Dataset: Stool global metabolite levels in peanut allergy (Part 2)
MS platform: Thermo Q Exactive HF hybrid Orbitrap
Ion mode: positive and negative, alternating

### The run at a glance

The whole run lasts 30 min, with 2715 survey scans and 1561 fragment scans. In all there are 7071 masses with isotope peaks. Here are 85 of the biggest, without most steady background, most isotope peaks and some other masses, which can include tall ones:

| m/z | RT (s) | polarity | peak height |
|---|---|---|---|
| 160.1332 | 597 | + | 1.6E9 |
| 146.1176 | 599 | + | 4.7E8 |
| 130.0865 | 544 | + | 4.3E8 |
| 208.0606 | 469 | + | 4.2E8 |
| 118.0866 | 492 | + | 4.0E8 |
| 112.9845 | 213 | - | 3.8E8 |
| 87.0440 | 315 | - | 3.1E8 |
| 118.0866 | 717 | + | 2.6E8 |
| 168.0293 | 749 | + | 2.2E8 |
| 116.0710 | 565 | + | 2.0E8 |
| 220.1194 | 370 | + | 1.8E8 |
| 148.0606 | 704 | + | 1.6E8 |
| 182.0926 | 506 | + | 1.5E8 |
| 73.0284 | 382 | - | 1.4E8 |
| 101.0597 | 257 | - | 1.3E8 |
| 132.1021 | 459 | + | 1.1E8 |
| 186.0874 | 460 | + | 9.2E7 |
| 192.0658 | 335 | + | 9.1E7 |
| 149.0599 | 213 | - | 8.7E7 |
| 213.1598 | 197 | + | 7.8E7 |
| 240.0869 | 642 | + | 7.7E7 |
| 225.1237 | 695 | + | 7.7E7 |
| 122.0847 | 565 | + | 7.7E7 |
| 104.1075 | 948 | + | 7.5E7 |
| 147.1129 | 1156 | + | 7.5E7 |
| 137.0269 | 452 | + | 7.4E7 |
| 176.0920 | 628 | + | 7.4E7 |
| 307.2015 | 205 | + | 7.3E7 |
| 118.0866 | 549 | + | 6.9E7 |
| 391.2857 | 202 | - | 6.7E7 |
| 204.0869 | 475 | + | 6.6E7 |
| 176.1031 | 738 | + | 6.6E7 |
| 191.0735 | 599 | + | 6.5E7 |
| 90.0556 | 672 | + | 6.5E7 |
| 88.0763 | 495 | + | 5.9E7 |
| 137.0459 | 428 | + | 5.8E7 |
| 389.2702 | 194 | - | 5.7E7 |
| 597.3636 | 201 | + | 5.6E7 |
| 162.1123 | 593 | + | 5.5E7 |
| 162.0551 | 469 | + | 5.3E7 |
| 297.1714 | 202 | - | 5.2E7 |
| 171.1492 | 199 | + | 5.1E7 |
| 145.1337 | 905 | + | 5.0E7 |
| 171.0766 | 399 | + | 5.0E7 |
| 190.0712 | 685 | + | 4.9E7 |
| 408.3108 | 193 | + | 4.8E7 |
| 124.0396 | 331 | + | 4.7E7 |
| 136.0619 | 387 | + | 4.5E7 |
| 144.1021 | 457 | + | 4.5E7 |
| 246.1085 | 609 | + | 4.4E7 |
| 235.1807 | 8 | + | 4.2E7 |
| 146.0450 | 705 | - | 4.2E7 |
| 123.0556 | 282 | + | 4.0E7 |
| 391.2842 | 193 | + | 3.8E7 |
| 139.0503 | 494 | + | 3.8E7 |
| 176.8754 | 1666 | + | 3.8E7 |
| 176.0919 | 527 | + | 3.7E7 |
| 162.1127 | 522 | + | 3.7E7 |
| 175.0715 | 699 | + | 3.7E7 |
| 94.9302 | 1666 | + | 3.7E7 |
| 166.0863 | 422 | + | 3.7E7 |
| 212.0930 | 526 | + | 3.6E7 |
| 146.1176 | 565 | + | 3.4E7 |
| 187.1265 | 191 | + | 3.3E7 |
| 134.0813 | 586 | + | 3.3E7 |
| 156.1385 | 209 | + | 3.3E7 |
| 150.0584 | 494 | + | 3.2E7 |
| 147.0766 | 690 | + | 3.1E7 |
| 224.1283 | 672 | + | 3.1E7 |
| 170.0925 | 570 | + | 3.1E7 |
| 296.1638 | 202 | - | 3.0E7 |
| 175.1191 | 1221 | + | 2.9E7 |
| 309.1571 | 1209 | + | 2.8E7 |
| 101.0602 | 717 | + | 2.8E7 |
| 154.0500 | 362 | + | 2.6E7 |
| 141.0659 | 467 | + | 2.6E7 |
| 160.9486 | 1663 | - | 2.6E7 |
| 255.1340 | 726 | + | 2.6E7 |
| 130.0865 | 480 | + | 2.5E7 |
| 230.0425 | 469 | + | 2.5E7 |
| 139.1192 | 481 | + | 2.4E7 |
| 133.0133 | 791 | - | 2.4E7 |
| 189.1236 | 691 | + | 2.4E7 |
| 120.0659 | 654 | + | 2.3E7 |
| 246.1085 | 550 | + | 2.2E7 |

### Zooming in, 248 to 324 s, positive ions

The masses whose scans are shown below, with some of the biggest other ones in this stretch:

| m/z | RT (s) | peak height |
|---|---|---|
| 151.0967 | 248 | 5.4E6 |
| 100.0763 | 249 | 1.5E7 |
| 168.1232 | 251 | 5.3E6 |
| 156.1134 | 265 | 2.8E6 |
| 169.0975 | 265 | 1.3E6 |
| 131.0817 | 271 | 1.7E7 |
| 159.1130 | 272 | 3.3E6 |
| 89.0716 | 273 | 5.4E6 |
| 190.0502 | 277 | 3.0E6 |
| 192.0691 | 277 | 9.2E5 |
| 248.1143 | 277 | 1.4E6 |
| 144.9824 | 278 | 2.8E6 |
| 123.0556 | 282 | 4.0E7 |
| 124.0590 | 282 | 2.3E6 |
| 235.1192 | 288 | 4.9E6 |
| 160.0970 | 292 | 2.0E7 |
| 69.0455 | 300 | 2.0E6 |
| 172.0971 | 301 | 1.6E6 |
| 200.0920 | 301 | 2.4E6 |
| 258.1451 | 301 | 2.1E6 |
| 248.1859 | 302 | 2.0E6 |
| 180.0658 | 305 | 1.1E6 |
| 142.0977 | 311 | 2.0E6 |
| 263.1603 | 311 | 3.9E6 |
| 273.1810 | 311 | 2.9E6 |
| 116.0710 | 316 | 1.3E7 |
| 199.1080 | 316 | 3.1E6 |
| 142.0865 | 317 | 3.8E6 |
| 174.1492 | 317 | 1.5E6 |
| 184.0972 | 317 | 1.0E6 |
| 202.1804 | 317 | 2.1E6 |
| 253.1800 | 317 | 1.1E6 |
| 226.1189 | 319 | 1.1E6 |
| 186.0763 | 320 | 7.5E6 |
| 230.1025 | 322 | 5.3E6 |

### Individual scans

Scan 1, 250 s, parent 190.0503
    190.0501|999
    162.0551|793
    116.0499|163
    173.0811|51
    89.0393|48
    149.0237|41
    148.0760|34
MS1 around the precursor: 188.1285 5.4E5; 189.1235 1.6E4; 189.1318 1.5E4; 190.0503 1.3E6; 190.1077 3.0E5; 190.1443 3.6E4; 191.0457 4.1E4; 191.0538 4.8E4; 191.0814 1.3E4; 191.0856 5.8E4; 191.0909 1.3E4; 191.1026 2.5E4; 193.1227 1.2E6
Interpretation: [M+H]+ of C10H7NO3; best candidate, uncertain: Kynurenic acid, O=C(O)c1cc(=O)c2ccccc2[nH]1. This spectrum alone may not be enough to confirm it.
Ranked candidates for C10H7NO3 [M+H]+: Kynurenic acid, O=C(O)c1cc(=O)c2ccccc2[nH]1, p=56%; none of these, p=44%
Assigned peaks: 190.0501: precursor; 162.0551: C9H8NO2+ (loss of CO); 149.0237: C8H5O3+ (loss of C2H3N); 116.0499: C8H6N+ (loss of C2H2O3); 89.0393: C7H5+

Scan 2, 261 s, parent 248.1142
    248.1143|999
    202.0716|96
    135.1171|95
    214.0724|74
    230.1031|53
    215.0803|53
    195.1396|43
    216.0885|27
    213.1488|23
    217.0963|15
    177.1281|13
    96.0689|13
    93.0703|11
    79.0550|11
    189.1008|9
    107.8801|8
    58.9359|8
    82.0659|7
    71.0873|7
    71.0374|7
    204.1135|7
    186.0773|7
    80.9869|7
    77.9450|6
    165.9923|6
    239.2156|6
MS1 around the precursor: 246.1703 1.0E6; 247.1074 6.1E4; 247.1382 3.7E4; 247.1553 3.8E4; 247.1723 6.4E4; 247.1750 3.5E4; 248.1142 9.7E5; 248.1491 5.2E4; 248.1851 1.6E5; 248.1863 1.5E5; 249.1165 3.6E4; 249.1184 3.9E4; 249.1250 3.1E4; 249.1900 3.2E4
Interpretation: Tentative composition C10H18NO6+. This scan alone may not settle the call.
Assigned peaks: 248.1143: precursor; 230.1031: C10H16NO5+ (loss of H2O); 215.0803: C9H13NO5+•; 214.0724: C9H12NO5+; 202.0716: C8H12NO5+ (loss of C2H6O); 186.0773: C8H12NO4+ (loss of C2H6O2); 93.0703: C7H9+; 82.0659: C5H8N+; 79.0550: C6H7+

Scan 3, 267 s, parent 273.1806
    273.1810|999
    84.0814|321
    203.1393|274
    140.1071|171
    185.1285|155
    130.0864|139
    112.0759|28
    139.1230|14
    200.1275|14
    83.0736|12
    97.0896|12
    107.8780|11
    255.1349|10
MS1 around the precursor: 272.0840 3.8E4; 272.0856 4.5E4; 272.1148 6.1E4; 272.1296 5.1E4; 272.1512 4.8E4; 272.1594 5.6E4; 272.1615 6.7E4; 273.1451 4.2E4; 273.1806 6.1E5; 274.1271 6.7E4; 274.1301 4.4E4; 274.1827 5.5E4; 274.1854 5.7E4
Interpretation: C13H25N2O4+; most likely C13H24N2O4 as [M+H]+. No structure assigned. Likely class: Carboxylic acids and derivatives.
Ranked candidates for C13H24N2O4 [M+H]+: CCCC(=O)NC(CCCCNC(=O)CC)C(=O)O (in silico), p=12%; CCCC(=O)NCCCCC(NC(=O)CC)C(=O)O (in silico), p=7%; none of these, p=81%
Assigned peaks: 273.1810: precursor; 203.1393: C9H19N2O3+ (loss of C4H6O); 200.1275: C10H18NO3+ (loss of C3H7NO); 185.1285: C9H17N2O2+ (loss of C4H8O2); 140.1071: C8H14NO+; 139.1230: C8H15N2+; 130.0864: C6H12NO2+; 112.0759: C6H10NO+; 84.0814: C5H10N+

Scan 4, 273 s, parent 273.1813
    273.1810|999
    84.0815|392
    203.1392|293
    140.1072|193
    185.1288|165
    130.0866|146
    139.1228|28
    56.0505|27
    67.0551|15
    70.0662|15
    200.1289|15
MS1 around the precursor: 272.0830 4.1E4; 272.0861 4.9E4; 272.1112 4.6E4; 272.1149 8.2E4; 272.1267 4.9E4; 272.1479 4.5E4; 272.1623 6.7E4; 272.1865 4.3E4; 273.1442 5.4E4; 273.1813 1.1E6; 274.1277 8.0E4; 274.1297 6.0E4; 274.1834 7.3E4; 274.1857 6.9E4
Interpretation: C13H25N2O4+; most likely C13H24N2O4 as [M+H]+. No structure assigned. Likely class: Carboxylic acids and derivatives.
Ranked candidates for C13H24N2O4 [M+H]+: CCCC(=O)NC(CCCCNC(=O)CC)C(=O)O (in silico), p=12%; CCCC(=O)NCCCCC(NC(=O)CC)C(=O)O (in silico), p=7%; none of these, p=81%
Assigned peaks: 273.1810: precursor; 203.1392: C9H19N2O3+ (loss of C4H6O); 185.1288: C9H17N2O2+ (loss of C4H8O2); 140.1072: C8H14NO+; 139.1228: C8H15N2+; 130.0866: C6H12NO2+; 84.0815: C5H10N+; 56.0505: C3H6N+

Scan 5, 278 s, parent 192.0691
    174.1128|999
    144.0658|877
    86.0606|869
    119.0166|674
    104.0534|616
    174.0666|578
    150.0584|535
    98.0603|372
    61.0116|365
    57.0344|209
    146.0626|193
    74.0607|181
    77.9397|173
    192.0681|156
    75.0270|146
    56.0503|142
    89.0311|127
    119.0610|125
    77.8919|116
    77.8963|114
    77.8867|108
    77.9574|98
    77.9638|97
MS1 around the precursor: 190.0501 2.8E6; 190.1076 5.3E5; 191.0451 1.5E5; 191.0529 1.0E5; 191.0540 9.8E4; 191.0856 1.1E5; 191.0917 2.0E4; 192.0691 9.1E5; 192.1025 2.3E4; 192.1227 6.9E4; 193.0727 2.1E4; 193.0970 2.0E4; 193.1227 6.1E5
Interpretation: Composition C7H14NO3S+; not identified further. Likely class: Carboxylic acids and derivatives.
Assigned peaks: 192.0681: precursor; 150.0584: C5H12NO2S+ (loss of C2H2O); 144.0658: C6H10NO3+ (loss of CH4S); 119.0166: C4H7O2S+ (loss of C3H7NO); 104.0534: C4H10NS+ (loss of C3H4O3); 98.0603: C5H8NO+ (loss of C2H6O2S); 86.0606: C4H8NO+; 75.0270: C3H7S+; 74.0607: C3H8NO+; 61.0116: C2H5S+; 57.0344: C3H5O+; 56.0503: C3H6N+

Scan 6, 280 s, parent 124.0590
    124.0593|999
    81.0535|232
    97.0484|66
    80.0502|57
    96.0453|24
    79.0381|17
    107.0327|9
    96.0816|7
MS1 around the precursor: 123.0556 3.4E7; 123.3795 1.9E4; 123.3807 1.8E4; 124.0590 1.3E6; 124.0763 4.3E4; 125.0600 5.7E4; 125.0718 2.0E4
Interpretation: Losses from the precursor: HCN to 97.0484, HNCO to 81.0535.

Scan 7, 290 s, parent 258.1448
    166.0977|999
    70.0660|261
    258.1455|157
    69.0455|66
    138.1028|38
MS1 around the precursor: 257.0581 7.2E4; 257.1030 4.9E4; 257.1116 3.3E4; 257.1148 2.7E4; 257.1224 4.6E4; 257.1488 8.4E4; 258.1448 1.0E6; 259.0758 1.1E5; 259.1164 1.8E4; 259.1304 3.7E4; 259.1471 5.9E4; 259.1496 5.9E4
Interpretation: Formula C11H19N3O4 ([M+H]+), rings plus double bonds: 4. No structure assigned.
Assigned peaks: 258.1455: precursor; 166.0977: C8H12N3O+ (loss of C3H8O3); 70.0660: C4H8N+; 69.0455: C3H5N2+

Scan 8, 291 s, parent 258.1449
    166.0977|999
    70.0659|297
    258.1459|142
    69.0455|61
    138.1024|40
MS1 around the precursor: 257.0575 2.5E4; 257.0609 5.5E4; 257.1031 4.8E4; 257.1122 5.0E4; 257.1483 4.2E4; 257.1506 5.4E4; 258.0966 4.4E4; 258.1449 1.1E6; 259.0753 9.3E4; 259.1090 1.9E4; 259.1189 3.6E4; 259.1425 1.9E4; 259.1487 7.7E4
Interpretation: C11H20N3O4+ fits the precursor's mass; [M+H]+ of C11H19N3O4. Structure not assigned.
Assigned peaks: 258.1459: precursor; 166.0977: C8H12N3O+ (loss of C3H8O3); 138.1024: C7H12N3+; 70.0659: C4H8N+; 69.0455: C3H5N2+

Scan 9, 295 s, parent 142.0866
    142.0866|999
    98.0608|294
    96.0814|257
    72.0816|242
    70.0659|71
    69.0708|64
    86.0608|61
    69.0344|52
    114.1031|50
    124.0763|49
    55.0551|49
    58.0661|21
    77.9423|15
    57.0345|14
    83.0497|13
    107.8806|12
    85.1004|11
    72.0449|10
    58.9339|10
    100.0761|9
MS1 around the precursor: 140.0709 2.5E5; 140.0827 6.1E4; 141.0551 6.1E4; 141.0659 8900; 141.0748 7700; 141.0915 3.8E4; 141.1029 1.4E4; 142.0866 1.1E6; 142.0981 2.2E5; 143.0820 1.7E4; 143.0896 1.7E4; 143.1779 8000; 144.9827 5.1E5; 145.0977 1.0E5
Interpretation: Composition C7H12NO2+; not identified further.
Assigned peaks: 142.0866: precursor; 124.0763: C7H10NO+ (loss of H2O); 98.0608: C5H8NO+ (loss of C2H4O); 96.0814: C6H10N+ (loss of CH2O2); 86.0608: C4H8NO+ (loss of C3H4O); 83.0497: C5H7O+ (loss of C2H5NO); 72.0816: C4H10N+ (loss of C3H2O2); 70.0659: C4H8N+ (loss of C3H4O2); 69.0708: C5H9+ (loss of C2H3NO2); 69.0344: C4H5O+ (loss of C3H7NO); 58.0661: C3H8N+ (loss of C4H4O2); 57.0345: C3H5O+ (loss of C4H7NO); 55.0551: C4H7+ (loss of C3H5NO2)

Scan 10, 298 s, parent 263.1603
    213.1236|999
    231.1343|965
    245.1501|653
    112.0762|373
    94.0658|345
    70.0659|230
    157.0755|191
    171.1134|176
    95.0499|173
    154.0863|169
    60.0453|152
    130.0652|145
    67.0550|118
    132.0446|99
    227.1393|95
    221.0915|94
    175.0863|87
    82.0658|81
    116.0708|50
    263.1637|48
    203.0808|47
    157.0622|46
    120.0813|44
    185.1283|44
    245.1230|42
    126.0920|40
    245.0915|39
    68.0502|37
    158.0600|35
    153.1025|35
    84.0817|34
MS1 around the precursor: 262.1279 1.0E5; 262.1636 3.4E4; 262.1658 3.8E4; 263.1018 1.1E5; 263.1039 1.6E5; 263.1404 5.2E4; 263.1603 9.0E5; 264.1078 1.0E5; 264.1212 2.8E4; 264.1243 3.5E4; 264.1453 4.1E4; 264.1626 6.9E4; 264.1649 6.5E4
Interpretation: Tentative composition C11H23N2O5+.
Assigned peaks: 263.1637: precursor; 245.1501: C11H21N2O4+ (loss of H2O); 231.1343: C10H19N2O4+ (loss of CH4O); 227.1393: C11H19N2O3+ (loss of 2 H2O); 213.1236: C10H17N2O3+; 185.1283: C9H17N2O2+ (loss of C2H6O3); 175.0863: C10H11N2O+; 171.1134: C8H15N2O2+ (loss of C3H8O3); 154.0863: C8H12NO2+; 132.0446: C8H6NO+; 130.0652: C9H8N+; 120.0813: C8H10N+; 116.0708: C5H10NO2+; 112.0762: C6H10NO+; 95.0499: C6H7O+; 94.0658: C6H8N+; 82.0658: C5H8N+; 70.0659: C4H8N+; 67.0550: C5H7+; 60.0453: C2H6NO+

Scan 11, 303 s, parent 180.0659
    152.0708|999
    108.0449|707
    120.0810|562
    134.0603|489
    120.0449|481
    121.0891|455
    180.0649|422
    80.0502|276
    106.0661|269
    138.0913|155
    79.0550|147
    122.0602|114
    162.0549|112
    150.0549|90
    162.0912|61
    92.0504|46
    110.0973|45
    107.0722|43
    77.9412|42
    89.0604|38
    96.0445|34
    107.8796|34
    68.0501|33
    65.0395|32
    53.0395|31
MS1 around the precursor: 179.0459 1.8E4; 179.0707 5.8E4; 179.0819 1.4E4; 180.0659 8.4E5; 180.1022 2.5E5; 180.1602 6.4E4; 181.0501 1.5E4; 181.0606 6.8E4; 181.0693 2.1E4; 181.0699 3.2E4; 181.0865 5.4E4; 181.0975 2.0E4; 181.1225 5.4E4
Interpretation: Composition C9H10NO3+; not identified further.
Ranked candidates: 2-[2-formyl-5-(hydroxymethyl)pyrrol-1-yl]propanoic acid, CC(C(=O)O)n1c(C=O)ccc1CO as [M+H-H2O]+ (in silico), p=17%; CC1C(=O)OCc2ccc(C=O)n21 as [M+H]+, p=4%; none of these, p=79%
Assigned peaks: 180.0649: precursor; 162.0549: C9H8NO2+ (loss of H2O); 152.0708: C8H10NO2+ (loss of CO); 150.0549: C8H8NO2+ (loss of CH2O); 134.0603: C8H8NO+ (loss of CH2O2); 122.0602: C7H8NO+ (loss of C2H2O2); 120.0449: C7H6NO+ (loss of C2H4O2); 108.0449: C6H6NO+ (loss of C3H4O2); 106.0661: C7H8N+ (loss of C2H2O3); 92.0504: C6H6N+ (loss of C3H4O3); 80.0502: C5H6N+; 79.0550: C6H7+

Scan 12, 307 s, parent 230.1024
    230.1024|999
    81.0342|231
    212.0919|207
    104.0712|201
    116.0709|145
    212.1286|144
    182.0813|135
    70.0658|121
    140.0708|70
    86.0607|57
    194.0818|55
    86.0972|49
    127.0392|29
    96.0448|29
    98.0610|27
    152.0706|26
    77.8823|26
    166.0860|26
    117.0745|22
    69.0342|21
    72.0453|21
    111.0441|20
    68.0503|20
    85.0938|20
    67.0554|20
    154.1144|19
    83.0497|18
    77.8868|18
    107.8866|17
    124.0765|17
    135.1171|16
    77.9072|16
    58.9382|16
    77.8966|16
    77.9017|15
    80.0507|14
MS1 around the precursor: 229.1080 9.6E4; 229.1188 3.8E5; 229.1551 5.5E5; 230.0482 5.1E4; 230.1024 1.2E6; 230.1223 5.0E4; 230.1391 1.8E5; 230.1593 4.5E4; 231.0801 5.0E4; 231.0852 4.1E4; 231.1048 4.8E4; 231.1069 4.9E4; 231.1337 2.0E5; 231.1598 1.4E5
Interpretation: Tentative composition C10H16NO5+. This scan alone may not settle the call.
Assigned peaks: 230.1024: precursor; 212.0919: C10H14NO4+ (loss of H2O); 194.0818: C10H12NO3+ (loss of 2 H2O); 182.0813: C9H12NO3+ (loss of CH4O2); 166.0860: C9H12NO2+ (loss of CH2O2 + H2O); 152.0706: C8H10NO2+ (loss of C2H6O3); 140.0708: C7H10NO2+ (loss of C3H6O3); 127.0392: C6H7O3+; 124.0765: C7H10NO+; 116.0709: C5H10NO2+; 111.0441: C6H7O2+; 104.0712: C4H10NO2+; 98.0610: C5H8NO+; 96.0448: C5H6NO+; 86.0972: C5H12N+; 86.0607: C4H8NO+; 83.0497: C5H7O+; 81.0342: C5H5O+; 72.0453: C3H6NO+; 70.0658: C4H8N+; 69.0342: C4H5O+; 68.0503: C4H6N+

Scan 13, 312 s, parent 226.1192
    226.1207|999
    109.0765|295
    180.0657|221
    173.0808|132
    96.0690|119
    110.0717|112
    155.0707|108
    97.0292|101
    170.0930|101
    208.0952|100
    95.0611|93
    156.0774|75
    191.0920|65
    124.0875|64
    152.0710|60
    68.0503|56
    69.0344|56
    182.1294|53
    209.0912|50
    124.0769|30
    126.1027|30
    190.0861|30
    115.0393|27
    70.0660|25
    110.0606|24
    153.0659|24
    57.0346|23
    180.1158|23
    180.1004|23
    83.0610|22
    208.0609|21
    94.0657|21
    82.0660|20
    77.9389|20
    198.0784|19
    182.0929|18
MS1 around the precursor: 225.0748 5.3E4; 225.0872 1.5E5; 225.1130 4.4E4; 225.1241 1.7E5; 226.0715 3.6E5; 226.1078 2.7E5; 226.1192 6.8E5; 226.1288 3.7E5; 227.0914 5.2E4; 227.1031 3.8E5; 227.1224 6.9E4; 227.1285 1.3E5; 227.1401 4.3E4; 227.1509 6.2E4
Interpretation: Ranked ion formulas (unconfirmed): C10H16N3O3+, score 0.94. The first would be C10H15N3O3 as [M+H]+. Assuming C10H16N3O3+: fragment formulas: 182.1294 C9H16N3O+, 182.0929 C8H12N3O2+, 180.0657 C9H10NO3+, 170.0930 C7H12N3O2+, 156.0774 C6H10N3O2+, 155.0707 C8H11O3+, 153.0659 C7H9N2O2+, 152.0710 C8H10NO2+, 126.1027 C6H12N3+, 124.0875 C6H10N3+, 124.0769 C7H10NO+, 115.0393 C5H7O3+, 110.0717 C5H8N3+, 110.0606 C6H8NO+, 109.0765 C6H9N2+, 97.0292 C5H5O2+, 95.0611 C5H7N2+, 94.0657 C6H8N+, 83.0610 C4H7N2+, 82.0660 C5H8N+, 70.0660 C4H8N+, 69.0344 C4H5O+, 68.0503 C4H6N+, 57.0346 C3H5O+. The spectrum may be mixed.

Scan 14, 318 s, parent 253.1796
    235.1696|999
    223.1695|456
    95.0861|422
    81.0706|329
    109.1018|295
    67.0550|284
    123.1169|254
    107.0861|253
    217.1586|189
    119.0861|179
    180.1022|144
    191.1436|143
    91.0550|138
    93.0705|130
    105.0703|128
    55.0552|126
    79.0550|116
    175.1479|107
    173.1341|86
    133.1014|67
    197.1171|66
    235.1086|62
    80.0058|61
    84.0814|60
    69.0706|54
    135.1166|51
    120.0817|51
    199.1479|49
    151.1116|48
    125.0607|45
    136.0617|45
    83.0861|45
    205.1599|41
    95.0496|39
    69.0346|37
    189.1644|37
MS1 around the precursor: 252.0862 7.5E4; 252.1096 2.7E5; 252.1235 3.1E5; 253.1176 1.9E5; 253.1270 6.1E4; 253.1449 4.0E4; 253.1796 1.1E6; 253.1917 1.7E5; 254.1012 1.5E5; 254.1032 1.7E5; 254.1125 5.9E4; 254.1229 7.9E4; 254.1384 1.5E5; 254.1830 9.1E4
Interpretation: C15H25O3+; most likely C15H24O3 as [M+H]+. No structure assigned.
Assigned peaks: 235.1696: C15H23O2+ (loss of H2O); 223.1695: C14H23O2+ (loss of CH2O); 217.1586: C15H21O+ (loss of 2 H2O); 205.1599: C14H21O+ (loss of CH4O2); 199.1479: C15H19+ (loss of 3 H2O); 197.1171: C11H17O3+ (loss of C4H8); 191.1436: C13H19O+ (loss of C2H6O2); 175.1479: C13H19+ (loss of C2H6O3); 151.1116: C10H15O+; 135.1166: C10H15+; 133.1014: C10H13+; 125.0607: C7H9O2+; 123.1169: C9H15+; 119.0861: C9H11+; 109.1018: C8H13+; 107.0861: C8H11+; 105.0703: C8H9+; 95.0861: C7H11+; 93.0705: C7H9+; 91.0550: C7H7+; 83.0861: C6H11+; 81.0706: C6H9+; 79.0550: C6H7+; 69.0706: C5H9+; 67.0550: C5H7+; 55.0552: C4H7+

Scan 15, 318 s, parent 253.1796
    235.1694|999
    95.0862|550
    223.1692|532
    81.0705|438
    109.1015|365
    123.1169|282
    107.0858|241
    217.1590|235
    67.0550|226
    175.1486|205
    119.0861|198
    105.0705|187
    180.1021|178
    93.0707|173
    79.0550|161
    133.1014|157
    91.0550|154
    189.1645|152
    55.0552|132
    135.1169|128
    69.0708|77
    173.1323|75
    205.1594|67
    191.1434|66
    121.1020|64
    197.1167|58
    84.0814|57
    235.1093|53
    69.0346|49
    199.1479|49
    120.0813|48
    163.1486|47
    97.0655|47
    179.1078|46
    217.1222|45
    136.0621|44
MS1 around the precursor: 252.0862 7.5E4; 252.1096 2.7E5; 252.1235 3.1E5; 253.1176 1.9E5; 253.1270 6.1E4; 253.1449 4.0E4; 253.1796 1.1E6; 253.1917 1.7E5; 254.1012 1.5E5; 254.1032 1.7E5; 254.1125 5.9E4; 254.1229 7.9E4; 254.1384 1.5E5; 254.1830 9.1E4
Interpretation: C15H25O3+; most likely C15H24O3 as [M+H]+. No structure assigned.
Assigned peaks: 235.1694: C15H23O2+ (loss of H2O); 223.1692: C14H23O2+ (loss of CH2O); 217.1590: C15H21O+ (loss of 2 H2O); 205.1594: C14H21O+ (loss of CH4O2); 199.1479: C15H19+ (loss of 3 H2O); 197.1167: C11H17O3+ (loss of C4H8); 191.1434: C13H19O+ (loss of C2H6O2); 189.1645: C14H21+ (loss of CH2O2 + H2O); 179.1078: C11H15O2+ (loss of C4H10O); 175.1486: C13H19+ (loss of C2H6O3); 173.1323: C13H17+; 163.1486: C12H19+ (loss of C3H6O3); 135.1169: C10H15+; 133.1014: C10H13+; 123.1169: C9H15+; 121.1020: C9H13+; 119.0861: C9H11+; 109.1015: C8H13+; 107.0858: C8H11+; 105.0705: C8H9+; 97.0655: C6H9O+; 95.0862: C7H11+; 93.0707: C7H9+; 91.0550: C7H7+; 81.0705: C6H9+; 79.0550: C6H7+; 69.0708: C5H9+; 69.0346: C4H5O+; 67.0550: C5H7+; 55.0552: C4H7+

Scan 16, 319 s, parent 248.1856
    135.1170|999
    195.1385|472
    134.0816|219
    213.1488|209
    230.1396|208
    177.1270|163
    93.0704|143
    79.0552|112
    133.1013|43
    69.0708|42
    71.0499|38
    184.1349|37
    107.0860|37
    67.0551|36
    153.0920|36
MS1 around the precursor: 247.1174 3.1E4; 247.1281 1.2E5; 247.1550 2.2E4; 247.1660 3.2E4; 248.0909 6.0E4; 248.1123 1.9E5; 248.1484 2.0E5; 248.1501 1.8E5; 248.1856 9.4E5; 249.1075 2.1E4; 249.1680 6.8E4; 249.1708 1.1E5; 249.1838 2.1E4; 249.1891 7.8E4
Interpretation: Composition C12H26NO4+; not identified further.
Assigned peaks: 213.1488: C12H21O3+ (loss of H2O + NH3); 195.1385: C12H19O2+ (loss of 2 H2O + NH3); 177.1270: C12H17O+; 135.1170: C10H15+; 133.1013: C10H13+; 93.0704: C7H9+; 79.0552: C6H7+; 69.0708: C5H9+

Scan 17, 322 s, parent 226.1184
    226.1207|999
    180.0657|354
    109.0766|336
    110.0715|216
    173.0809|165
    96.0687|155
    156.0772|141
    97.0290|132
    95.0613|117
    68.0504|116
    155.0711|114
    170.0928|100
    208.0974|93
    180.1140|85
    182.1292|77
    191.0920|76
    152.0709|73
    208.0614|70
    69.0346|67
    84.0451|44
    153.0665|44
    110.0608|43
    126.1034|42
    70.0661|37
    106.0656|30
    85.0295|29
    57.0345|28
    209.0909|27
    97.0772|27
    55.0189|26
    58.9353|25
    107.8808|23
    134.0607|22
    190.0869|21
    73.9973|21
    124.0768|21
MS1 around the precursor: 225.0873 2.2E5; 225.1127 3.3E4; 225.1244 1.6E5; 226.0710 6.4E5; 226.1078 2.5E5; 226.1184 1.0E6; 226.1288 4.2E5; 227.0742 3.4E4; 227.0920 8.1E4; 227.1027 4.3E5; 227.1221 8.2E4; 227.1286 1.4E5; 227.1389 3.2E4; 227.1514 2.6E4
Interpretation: Ranked ion formulas (unconfirmed): C10H16N3O3+, score 0.91. The first would be C10H15N3O3 as [M+H]+. Assuming C10H16N3O3+: fragments: 182.1292 C9H16N3O+, 180.1140 C9H14N3O+, 180.0657 C9H10NO3+, 170.0928 C7H12N3O2+, 156.0772 C6H10N3O2+, 155.0711 C8H11O3+, 153.0665 C7H9N2O2+, 152.0709 C8H10NO2+, 134.0607 C8H8NO+, 126.1034 C6H12N3+, 124.0768 C7H10NO+, 110.0715 C5H8N3+, 110.0608 C6H8NO+, 109.0766 C6H9N2+, 106.0656 C7H8N+, 97.0290 C5H5O2+, 95.0613 C5H7N2+, 85.0295 C4H5O2+, 84.0451 C4H6NO+, 70.0661 C4H8N+, 69.0346 C4H5O+, 68.0504 C4H6N+, 57.0345 C3H5O+, 55.0189 C3H3O+. The spectrum may be mixed.

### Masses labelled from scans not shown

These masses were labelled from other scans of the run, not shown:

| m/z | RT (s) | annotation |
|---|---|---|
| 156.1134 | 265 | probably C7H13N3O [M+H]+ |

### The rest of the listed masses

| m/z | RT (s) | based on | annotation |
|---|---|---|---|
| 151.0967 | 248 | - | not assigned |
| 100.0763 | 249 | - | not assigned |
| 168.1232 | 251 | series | likely an ethoxylated polymer, in a series with steps of C2H4O |
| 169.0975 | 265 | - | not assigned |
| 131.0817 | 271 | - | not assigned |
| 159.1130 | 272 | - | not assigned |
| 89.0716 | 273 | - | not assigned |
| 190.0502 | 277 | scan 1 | tentatively Kynurenic acid, C10H7NO3 [M+H]+ |
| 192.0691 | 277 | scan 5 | C7H14NO3S+ |
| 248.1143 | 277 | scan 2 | tentatively C10H18NO6+ |
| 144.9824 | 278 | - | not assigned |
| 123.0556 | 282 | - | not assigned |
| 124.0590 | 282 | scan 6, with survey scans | probably an isotope peak of 123.0556 |
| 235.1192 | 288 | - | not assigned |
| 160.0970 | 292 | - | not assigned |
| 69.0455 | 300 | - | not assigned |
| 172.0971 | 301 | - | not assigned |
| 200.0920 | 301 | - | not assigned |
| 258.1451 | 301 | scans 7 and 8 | probably C11H19N3O4 [M+H]+ |
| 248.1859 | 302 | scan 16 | C12H26NO4+ |
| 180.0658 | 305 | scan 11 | C9H10NO3+ |
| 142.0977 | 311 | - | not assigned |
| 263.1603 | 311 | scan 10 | tentatively C11H23N2O5+ |
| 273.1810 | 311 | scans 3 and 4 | probably C13H24N2O4 [M+H]+ |
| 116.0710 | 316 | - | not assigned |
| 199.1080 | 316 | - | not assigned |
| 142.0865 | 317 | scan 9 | C7H12NO2+ |
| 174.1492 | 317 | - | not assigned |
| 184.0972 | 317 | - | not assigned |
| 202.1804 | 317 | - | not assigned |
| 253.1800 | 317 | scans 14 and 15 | probably C15H24O3 [M+H]+ |
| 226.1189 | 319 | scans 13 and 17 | not assigned |
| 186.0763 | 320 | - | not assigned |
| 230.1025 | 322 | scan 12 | tentatively C10H16NO5+ |